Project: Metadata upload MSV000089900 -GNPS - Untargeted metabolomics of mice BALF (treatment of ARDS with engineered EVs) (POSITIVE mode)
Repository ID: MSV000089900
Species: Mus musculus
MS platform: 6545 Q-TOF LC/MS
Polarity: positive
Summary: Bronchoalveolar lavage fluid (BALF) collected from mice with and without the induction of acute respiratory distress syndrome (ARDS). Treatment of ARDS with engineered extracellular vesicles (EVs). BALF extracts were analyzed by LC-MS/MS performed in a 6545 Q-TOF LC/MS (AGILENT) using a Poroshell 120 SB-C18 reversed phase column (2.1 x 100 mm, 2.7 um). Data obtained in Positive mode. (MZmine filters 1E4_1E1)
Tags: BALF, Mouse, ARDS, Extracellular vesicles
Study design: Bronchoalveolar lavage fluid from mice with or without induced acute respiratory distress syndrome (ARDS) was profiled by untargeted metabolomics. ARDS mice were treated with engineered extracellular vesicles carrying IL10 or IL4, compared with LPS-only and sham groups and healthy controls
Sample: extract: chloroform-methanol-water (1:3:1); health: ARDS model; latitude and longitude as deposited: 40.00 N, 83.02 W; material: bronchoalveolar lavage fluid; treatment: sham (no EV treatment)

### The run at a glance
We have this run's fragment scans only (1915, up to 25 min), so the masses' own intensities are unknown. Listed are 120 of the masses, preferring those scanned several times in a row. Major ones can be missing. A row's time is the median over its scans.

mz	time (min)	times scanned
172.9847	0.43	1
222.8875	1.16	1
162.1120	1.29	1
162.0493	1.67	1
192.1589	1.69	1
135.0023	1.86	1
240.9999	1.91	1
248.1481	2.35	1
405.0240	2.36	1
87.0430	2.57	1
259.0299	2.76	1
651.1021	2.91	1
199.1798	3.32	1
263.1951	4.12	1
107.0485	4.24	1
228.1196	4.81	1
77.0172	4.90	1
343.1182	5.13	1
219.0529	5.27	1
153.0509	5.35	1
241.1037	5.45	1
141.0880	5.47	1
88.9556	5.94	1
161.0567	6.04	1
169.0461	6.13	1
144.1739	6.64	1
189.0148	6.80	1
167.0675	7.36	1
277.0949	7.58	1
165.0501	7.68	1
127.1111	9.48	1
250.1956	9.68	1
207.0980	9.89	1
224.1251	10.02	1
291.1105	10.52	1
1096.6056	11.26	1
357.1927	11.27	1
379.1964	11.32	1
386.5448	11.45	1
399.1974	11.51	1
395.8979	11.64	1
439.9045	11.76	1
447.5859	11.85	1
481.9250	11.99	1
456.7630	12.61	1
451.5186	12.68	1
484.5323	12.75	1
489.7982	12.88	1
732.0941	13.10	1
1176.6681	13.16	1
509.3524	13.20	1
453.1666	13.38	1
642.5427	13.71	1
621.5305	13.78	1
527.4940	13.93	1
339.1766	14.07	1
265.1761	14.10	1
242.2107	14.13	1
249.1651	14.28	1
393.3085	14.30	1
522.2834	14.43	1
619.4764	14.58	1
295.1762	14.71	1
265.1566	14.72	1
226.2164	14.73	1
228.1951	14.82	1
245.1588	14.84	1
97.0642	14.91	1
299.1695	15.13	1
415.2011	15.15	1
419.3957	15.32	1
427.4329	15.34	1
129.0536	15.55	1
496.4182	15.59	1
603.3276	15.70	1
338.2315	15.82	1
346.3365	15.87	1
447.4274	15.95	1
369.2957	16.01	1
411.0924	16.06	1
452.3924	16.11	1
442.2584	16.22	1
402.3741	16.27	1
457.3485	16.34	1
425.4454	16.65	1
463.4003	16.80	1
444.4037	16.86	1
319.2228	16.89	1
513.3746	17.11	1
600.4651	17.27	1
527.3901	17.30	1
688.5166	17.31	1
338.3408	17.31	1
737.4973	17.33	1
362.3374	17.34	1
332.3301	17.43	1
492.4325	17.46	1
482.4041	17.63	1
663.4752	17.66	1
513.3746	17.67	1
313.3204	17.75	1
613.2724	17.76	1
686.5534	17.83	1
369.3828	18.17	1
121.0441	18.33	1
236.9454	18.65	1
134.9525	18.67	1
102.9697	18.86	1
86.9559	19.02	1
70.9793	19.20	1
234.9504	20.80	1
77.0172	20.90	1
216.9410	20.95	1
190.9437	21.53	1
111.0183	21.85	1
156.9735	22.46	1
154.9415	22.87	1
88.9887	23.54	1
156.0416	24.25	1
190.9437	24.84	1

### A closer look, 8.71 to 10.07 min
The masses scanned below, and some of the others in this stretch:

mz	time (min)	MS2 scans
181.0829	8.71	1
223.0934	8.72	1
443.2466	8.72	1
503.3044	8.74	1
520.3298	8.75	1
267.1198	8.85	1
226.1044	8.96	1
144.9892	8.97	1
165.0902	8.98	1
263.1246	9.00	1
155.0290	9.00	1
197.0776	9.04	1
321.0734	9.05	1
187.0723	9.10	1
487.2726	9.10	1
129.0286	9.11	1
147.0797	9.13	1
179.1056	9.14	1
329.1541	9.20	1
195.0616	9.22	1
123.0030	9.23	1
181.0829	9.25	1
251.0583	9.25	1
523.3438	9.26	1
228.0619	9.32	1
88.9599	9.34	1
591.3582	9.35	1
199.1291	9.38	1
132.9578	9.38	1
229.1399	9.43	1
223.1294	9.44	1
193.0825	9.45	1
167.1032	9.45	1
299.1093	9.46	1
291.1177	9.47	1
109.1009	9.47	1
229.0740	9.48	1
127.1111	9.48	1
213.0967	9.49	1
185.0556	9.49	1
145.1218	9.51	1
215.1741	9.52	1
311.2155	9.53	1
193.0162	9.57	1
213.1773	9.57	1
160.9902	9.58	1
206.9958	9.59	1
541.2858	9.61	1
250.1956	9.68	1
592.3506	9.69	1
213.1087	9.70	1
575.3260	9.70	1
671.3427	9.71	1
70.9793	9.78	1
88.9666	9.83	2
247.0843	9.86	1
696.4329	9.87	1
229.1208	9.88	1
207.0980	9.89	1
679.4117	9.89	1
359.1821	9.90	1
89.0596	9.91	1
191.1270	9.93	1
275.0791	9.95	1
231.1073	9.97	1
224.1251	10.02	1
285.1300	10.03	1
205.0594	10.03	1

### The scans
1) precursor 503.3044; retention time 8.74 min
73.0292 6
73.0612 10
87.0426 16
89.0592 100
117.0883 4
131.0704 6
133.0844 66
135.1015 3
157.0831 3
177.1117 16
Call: undecaethylene glycol, C22H46O12, [M+H]+, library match (level 2). SMILES C(COCCOCCOCCOCCO)OCCOCCOCCOCCOCCOCCO. Belongs to Organic oxygen compounds / Organooxygen compounds.
Peak assignments:
89.0592: C4H9O2+ from *CCOCCO
131.0704: C6H11O3+
133.0844: C6H13O3+ from *CCOCCOCCO
135.1015: C6H15O3+ from *CCOCCOCCO
177.1117: C8H17O4+ from *CCOCCOCCOCCO

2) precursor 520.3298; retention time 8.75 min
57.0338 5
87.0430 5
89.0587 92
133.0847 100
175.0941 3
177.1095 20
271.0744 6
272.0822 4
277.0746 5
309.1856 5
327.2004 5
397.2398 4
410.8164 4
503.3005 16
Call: Comes out with scan 1, and together they fit one molecule, C22H46O12, as [M+H]+ there and [M+NH4]+ here. Tentative: undecaethylene glycol (C22H46O12, [M+NH4]+), OCCOCCOCCOCCOCCOCCOCCOCCOCCOCCOCCO, or a close isomer. (Organic oxygen compounds / Organooxygen compounds).
Peak assignments:
87.0430: C4H7O2+
89.0587: C4H9O2+
133.0847: C6H13O3+

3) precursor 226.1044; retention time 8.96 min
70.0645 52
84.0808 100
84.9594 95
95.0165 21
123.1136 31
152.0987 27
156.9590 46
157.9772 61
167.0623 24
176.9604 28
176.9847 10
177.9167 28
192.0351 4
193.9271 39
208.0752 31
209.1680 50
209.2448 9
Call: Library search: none. No formula scored well.

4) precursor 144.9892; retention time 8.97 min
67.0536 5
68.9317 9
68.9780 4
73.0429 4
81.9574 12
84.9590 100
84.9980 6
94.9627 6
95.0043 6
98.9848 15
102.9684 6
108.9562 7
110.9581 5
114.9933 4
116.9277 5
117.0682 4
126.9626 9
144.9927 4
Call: Likely inorganic or metal-containing ion. Estimated probability 0.80.

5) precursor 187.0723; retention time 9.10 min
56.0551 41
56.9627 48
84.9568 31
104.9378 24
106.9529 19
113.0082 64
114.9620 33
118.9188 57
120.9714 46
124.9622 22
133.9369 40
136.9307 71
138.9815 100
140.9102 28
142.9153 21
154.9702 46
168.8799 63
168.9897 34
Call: Tentative composition C10H12NaO2+. This ion alone may not settle the call. Much of the strong signal is not assigned to this ion.

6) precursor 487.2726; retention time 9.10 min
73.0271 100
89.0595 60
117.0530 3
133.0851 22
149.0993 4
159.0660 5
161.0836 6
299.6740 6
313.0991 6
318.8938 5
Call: Tentative composition C21H43O12+. This ion alone may not settle the call.

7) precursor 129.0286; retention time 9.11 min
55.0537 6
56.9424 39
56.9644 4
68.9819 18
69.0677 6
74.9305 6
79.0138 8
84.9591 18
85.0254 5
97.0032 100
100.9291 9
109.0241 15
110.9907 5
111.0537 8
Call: Likely inorganic or metal-containing ion. A better scan would help confirm this. Estimated probability 0.73.

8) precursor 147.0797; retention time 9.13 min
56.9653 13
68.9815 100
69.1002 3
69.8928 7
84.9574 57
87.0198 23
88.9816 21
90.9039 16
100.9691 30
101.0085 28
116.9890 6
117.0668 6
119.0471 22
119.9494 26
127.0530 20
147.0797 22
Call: Tentative composition C10H11O+. Possibly formed in the source. Much of the strong signal is not assigned to this ion.

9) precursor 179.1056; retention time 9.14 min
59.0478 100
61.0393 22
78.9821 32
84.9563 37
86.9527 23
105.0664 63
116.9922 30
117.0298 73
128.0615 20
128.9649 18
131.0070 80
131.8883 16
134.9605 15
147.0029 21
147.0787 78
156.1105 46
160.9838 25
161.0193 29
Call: Ion formula C11H15O2+; adduct and structure open. A better scan would help confirm this. Much of the strong signal is not assigned to this ion.

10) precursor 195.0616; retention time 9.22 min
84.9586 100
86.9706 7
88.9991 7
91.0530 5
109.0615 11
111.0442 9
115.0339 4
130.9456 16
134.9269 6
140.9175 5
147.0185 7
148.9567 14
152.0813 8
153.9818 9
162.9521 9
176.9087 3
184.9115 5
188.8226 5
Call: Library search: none. No formula scored well. Losses from the precursor: C3H2O3 to 109.0615.

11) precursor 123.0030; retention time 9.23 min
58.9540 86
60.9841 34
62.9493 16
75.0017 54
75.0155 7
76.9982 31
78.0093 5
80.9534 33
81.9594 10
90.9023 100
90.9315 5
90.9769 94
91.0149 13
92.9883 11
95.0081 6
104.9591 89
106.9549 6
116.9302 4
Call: Likely inorganic or metal-containing ion. A better scan would help confirm this. Estimated probability 0.74.

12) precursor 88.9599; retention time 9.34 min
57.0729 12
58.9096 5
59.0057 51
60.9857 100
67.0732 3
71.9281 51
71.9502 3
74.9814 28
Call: Likely inorganic or metal-containing ion. Estimated probability 0.65.

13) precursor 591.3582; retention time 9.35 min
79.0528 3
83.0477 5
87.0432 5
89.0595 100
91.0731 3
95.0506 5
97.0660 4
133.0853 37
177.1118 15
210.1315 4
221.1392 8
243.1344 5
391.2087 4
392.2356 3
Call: Tentatively HO-PEG13-OH, OCCOCCOCCOCCOCCOCCOCCOCCOCCOCCOCCOCCOCCO (C26H54O14, [M+H]+). A better scan would help confirm this. Estimated probability 0.56.
Chance of each structure for C26H54O14 [M+H]+:
HO-PEG13-OH, OCCOCCOCCOCCOCCOCCOCCOCCOCCOCCOCCOCCOCCO 56%
none of these 44%
Peak assignments:
87.0432: C4H7O2+
89.0595: C4H9O2+
133.0853: C6H13O3+
177.1118: C8H17O4+

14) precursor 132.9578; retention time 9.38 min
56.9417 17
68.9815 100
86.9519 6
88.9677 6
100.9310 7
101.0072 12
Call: Likely inorganic or metal-containing ion. Estimated probability 0.80.

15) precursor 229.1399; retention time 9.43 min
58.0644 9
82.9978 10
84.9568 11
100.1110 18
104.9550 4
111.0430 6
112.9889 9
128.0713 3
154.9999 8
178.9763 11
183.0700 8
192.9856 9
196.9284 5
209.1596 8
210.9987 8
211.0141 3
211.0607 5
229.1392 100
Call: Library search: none. No formula scored well.

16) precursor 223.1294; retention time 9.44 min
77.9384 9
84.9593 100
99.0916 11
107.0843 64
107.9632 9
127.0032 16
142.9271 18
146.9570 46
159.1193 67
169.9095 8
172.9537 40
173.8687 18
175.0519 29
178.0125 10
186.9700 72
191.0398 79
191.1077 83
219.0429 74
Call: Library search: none. No formula scored well.

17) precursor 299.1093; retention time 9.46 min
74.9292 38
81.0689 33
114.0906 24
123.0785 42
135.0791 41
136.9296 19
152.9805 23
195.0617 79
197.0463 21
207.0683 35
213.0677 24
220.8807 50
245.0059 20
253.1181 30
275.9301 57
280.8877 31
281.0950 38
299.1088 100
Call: Tentative composition C12H20NaO7+.

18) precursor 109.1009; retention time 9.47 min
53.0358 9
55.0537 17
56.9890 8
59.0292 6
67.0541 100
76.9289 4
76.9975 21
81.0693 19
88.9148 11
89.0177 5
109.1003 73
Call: Ion formula C8H13+; adduct and structure open. Estimated probability 0.99.
Peak assignments:
55.0537: C4H7+ (C4H6 lost)
67.0541: C5H7+ (C3H6 lost)
81.0693: C6H9+ (C2H4 lost)
109.1003: precursor

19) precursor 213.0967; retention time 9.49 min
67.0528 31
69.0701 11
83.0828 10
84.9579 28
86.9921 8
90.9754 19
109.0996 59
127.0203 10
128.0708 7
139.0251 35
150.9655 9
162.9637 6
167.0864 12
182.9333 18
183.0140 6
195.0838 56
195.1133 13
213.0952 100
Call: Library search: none. No formula scored well.

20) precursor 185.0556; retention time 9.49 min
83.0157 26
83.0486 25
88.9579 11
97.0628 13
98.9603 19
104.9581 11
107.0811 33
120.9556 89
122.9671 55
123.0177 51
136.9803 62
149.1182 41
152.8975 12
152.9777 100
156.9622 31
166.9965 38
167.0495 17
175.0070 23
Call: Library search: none. No formula scored well.

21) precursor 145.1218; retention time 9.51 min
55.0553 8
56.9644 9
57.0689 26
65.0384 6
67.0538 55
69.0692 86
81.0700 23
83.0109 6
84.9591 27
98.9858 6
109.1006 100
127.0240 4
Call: Ion C8H17O2+, likely [M+H]+ of C8H16O2; structure open. Estimated probability 0.93.
Peak assignments:
57.0689: C4H9+ (C4H8O2 lost)
65.0384: C5H5+
67.0538: C5H7+
69.0692: C5H9+ (C3H8O2 lost)
81.0700: C6H9+
109.1006: C8H13+ (2 H2O lost)

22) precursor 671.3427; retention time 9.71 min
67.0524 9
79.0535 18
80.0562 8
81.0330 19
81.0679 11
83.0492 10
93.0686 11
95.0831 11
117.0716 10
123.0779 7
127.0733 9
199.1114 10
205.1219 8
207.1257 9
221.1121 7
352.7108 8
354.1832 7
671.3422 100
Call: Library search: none. No formula scored well.

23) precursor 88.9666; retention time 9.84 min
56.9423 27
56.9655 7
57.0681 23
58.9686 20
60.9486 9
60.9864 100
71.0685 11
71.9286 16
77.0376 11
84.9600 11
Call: Likely inorganic or metal-containing ion. Estimated probability 0.80.

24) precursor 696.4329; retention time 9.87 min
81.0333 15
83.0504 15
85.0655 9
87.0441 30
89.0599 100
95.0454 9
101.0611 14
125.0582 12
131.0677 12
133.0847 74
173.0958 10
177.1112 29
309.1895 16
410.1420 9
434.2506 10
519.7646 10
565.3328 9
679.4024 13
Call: Tentatively HO-PEG15-OH, OCCOCCOCCOCCOCCOCCOCCOCCOCCOCCOCCOCCOCCOCCOCCO or a related isomer (C30H62O16, [M+NH4]+). Estimated probability 0.58.
Chance of each structure for C30H62O16 [M+NH4]+:
HO-PEG15-OH, OCCOCCOCCOCCOCCOCCOCCOCCOCCOCCOCCOCCOCCOCCOCCO 43%
none of these 57%
Peak assignments:
81.0333: C5H5O+
87.0441: C4H7O2+
89.0599: C4H9O2+
133.0847: C6H13O3+
173.0958: C12H13O+
177.1112: C8H17O4+
309.1895: C14H29O7+

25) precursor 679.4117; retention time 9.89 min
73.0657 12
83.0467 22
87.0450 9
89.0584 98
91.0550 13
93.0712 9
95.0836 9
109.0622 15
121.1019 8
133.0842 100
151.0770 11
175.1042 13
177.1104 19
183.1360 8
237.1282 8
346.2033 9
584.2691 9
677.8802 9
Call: Tentative composition C30H63O16+. A better scan would help confirm this. Much of the strong signal is not assigned to this ion.

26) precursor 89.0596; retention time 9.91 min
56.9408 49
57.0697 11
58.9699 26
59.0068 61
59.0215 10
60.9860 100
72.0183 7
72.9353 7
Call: Tentative composition C4H9O2+. A better scan would help confirm this. Much of the strong signal is not assigned to this ion.

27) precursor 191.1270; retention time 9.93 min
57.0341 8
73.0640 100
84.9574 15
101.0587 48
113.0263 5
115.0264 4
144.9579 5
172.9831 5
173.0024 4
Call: Ion C9H19O4+, likely [M+H]+ of C9H18O4; structure open. Estimated probability 0.95.
Chance of each structure for C9H18O4 [M+H]+:
1-(1-methoxypropan-2-yloxy)propan-2-yl acetate, COCC(C)OCC(C)OC(C)=O 43%
2-(1-methoxypropan-2-yloxy)propyl acetate, COCC(C)OC(C)COC(C)=O 6%
2-(2-methoxypropoxy)propyl acetate, COC(C)COC(C)COC(C)=O 4%
none of these 47%
Peak assignments:
57.0341: C3H5O+ (C6H14O3 lost)
73.0640: C4H9O+ (C5H10O3 lost)
101.0587: C5H9O2+ (C4H10O2 lost)

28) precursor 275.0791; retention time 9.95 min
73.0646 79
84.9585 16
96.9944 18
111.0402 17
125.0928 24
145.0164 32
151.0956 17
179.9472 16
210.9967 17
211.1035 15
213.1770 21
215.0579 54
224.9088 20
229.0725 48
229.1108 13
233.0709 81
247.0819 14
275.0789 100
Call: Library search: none. No formula scored well. Losses from the precursor: CH2O2 to 229.0725, C2H4O2 to 215.0579.

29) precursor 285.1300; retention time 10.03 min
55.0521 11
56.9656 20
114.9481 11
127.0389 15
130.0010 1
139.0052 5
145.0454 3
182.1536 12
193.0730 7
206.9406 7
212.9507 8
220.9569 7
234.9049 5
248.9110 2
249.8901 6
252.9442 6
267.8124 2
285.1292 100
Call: Ion formula C12H22NaO6+; adduct and structure open. This ion alone may not settle the call.

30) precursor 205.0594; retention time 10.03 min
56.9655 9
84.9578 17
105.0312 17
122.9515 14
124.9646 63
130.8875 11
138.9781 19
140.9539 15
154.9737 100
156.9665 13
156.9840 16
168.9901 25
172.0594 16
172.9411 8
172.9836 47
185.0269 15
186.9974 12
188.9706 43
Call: Probably not a sample metabolite as such: calcium adduct ion, CaC4H16NO4Na+. Estimated probability 0.58.

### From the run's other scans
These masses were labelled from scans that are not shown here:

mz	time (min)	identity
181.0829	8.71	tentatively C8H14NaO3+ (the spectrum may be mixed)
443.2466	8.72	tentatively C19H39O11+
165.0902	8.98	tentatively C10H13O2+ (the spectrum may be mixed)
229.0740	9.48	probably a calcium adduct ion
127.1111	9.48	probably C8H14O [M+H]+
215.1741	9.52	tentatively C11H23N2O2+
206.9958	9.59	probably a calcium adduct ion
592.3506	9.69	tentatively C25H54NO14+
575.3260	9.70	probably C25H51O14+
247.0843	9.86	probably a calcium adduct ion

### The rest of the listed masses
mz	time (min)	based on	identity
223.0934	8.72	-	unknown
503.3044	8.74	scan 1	putatively undecaethylene glycol, C22H46O12 [M+H]+, usually a lab contaminant
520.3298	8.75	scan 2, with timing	probably [M+NH4]+ of the molecule that gives 503.3044 (putatively undecaethylene glycol), usually a lab contaminant
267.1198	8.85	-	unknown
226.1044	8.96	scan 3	unknown
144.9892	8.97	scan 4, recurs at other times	probably an inorganic or metal-containing ion (perhaps background, or a peak's tail)
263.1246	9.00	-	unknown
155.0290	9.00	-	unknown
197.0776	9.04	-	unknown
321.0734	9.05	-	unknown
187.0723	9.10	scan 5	tentatively C10H12NaO2+ (the spectrum may be mixed)
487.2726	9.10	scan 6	tentatively C21H43O12+
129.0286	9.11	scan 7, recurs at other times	probably an inorganic or metal-containing ion (perhaps background, or a peak's tail)
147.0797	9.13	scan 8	tentatively C10H11O+ (the spectrum may be mixed)
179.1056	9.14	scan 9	probably C11H15O2+ (the spectrum may be mixed)
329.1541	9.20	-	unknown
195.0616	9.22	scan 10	unknown
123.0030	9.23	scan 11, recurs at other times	probably an inorganic or metal-containing ion (perhaps background, or a peak's tail)
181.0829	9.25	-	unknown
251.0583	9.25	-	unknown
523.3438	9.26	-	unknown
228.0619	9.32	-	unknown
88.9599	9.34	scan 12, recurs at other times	probably an inorganic or metal-containing ion (perhaps background, or a peak's tail)
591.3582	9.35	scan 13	tentatively HO-PEG13-OH, C26H54O14 [M+H]+, usually a lab contaminant
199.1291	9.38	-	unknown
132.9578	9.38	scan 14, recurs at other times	probably an inorganic or metal-containing ion (perhaps background, or a peak's tail)
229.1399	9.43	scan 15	unknown
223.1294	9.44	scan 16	unknown
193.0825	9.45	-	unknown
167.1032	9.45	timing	probably [M+Na]+ of the molecule that gives 145.1218 (C8H16O2)
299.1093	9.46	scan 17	tentatively C12H20NaO7+
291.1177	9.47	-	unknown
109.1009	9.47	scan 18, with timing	probably [M+H-2H2O]+ of the molecule that gives 145.1218 (C8H16O2)
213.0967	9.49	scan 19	unknown
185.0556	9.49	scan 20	unknown
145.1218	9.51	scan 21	probably C8H16O2 [M+H]+
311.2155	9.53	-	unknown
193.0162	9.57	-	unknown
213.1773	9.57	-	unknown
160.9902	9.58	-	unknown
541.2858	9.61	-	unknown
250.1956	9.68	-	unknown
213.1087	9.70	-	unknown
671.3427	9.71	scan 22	unknown
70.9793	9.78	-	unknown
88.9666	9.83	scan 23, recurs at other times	probably an inorganic or metal-containing ion (perhaps background, or a peak's tail)
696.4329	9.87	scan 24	tentatively HO-PEG15-OH or an isomer, C30H62O16 [M+NH4]+, usually a lab contaminant
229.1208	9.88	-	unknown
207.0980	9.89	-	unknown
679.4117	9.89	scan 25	tentatively C30H63O16+ (the spectrum may be mixed)
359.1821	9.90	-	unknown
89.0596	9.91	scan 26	tentatively C4H9O2+ (the spectrum may be mixed)
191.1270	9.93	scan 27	probably C9H18O4 [M+H]+
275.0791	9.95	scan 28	unknown
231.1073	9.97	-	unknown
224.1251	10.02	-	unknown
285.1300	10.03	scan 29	probably C12H22NaO6+
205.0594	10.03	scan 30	probably a calcium adduct ion

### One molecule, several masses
- At 8.74 min, 2 masses probably come from one molecule, putatively undecaethylene glycol (C22H46O12), usually a lab contaminant: 503.3044 [M+H]+ and 520.3298 [M+NH4]+.
- At 9.51 min, 3 masses probably come from one molecule, C8H16O2: 145.1218 [M+H]+, 167.1032 [M+Na]+ and 109.1009 [M+H-2H2O]+.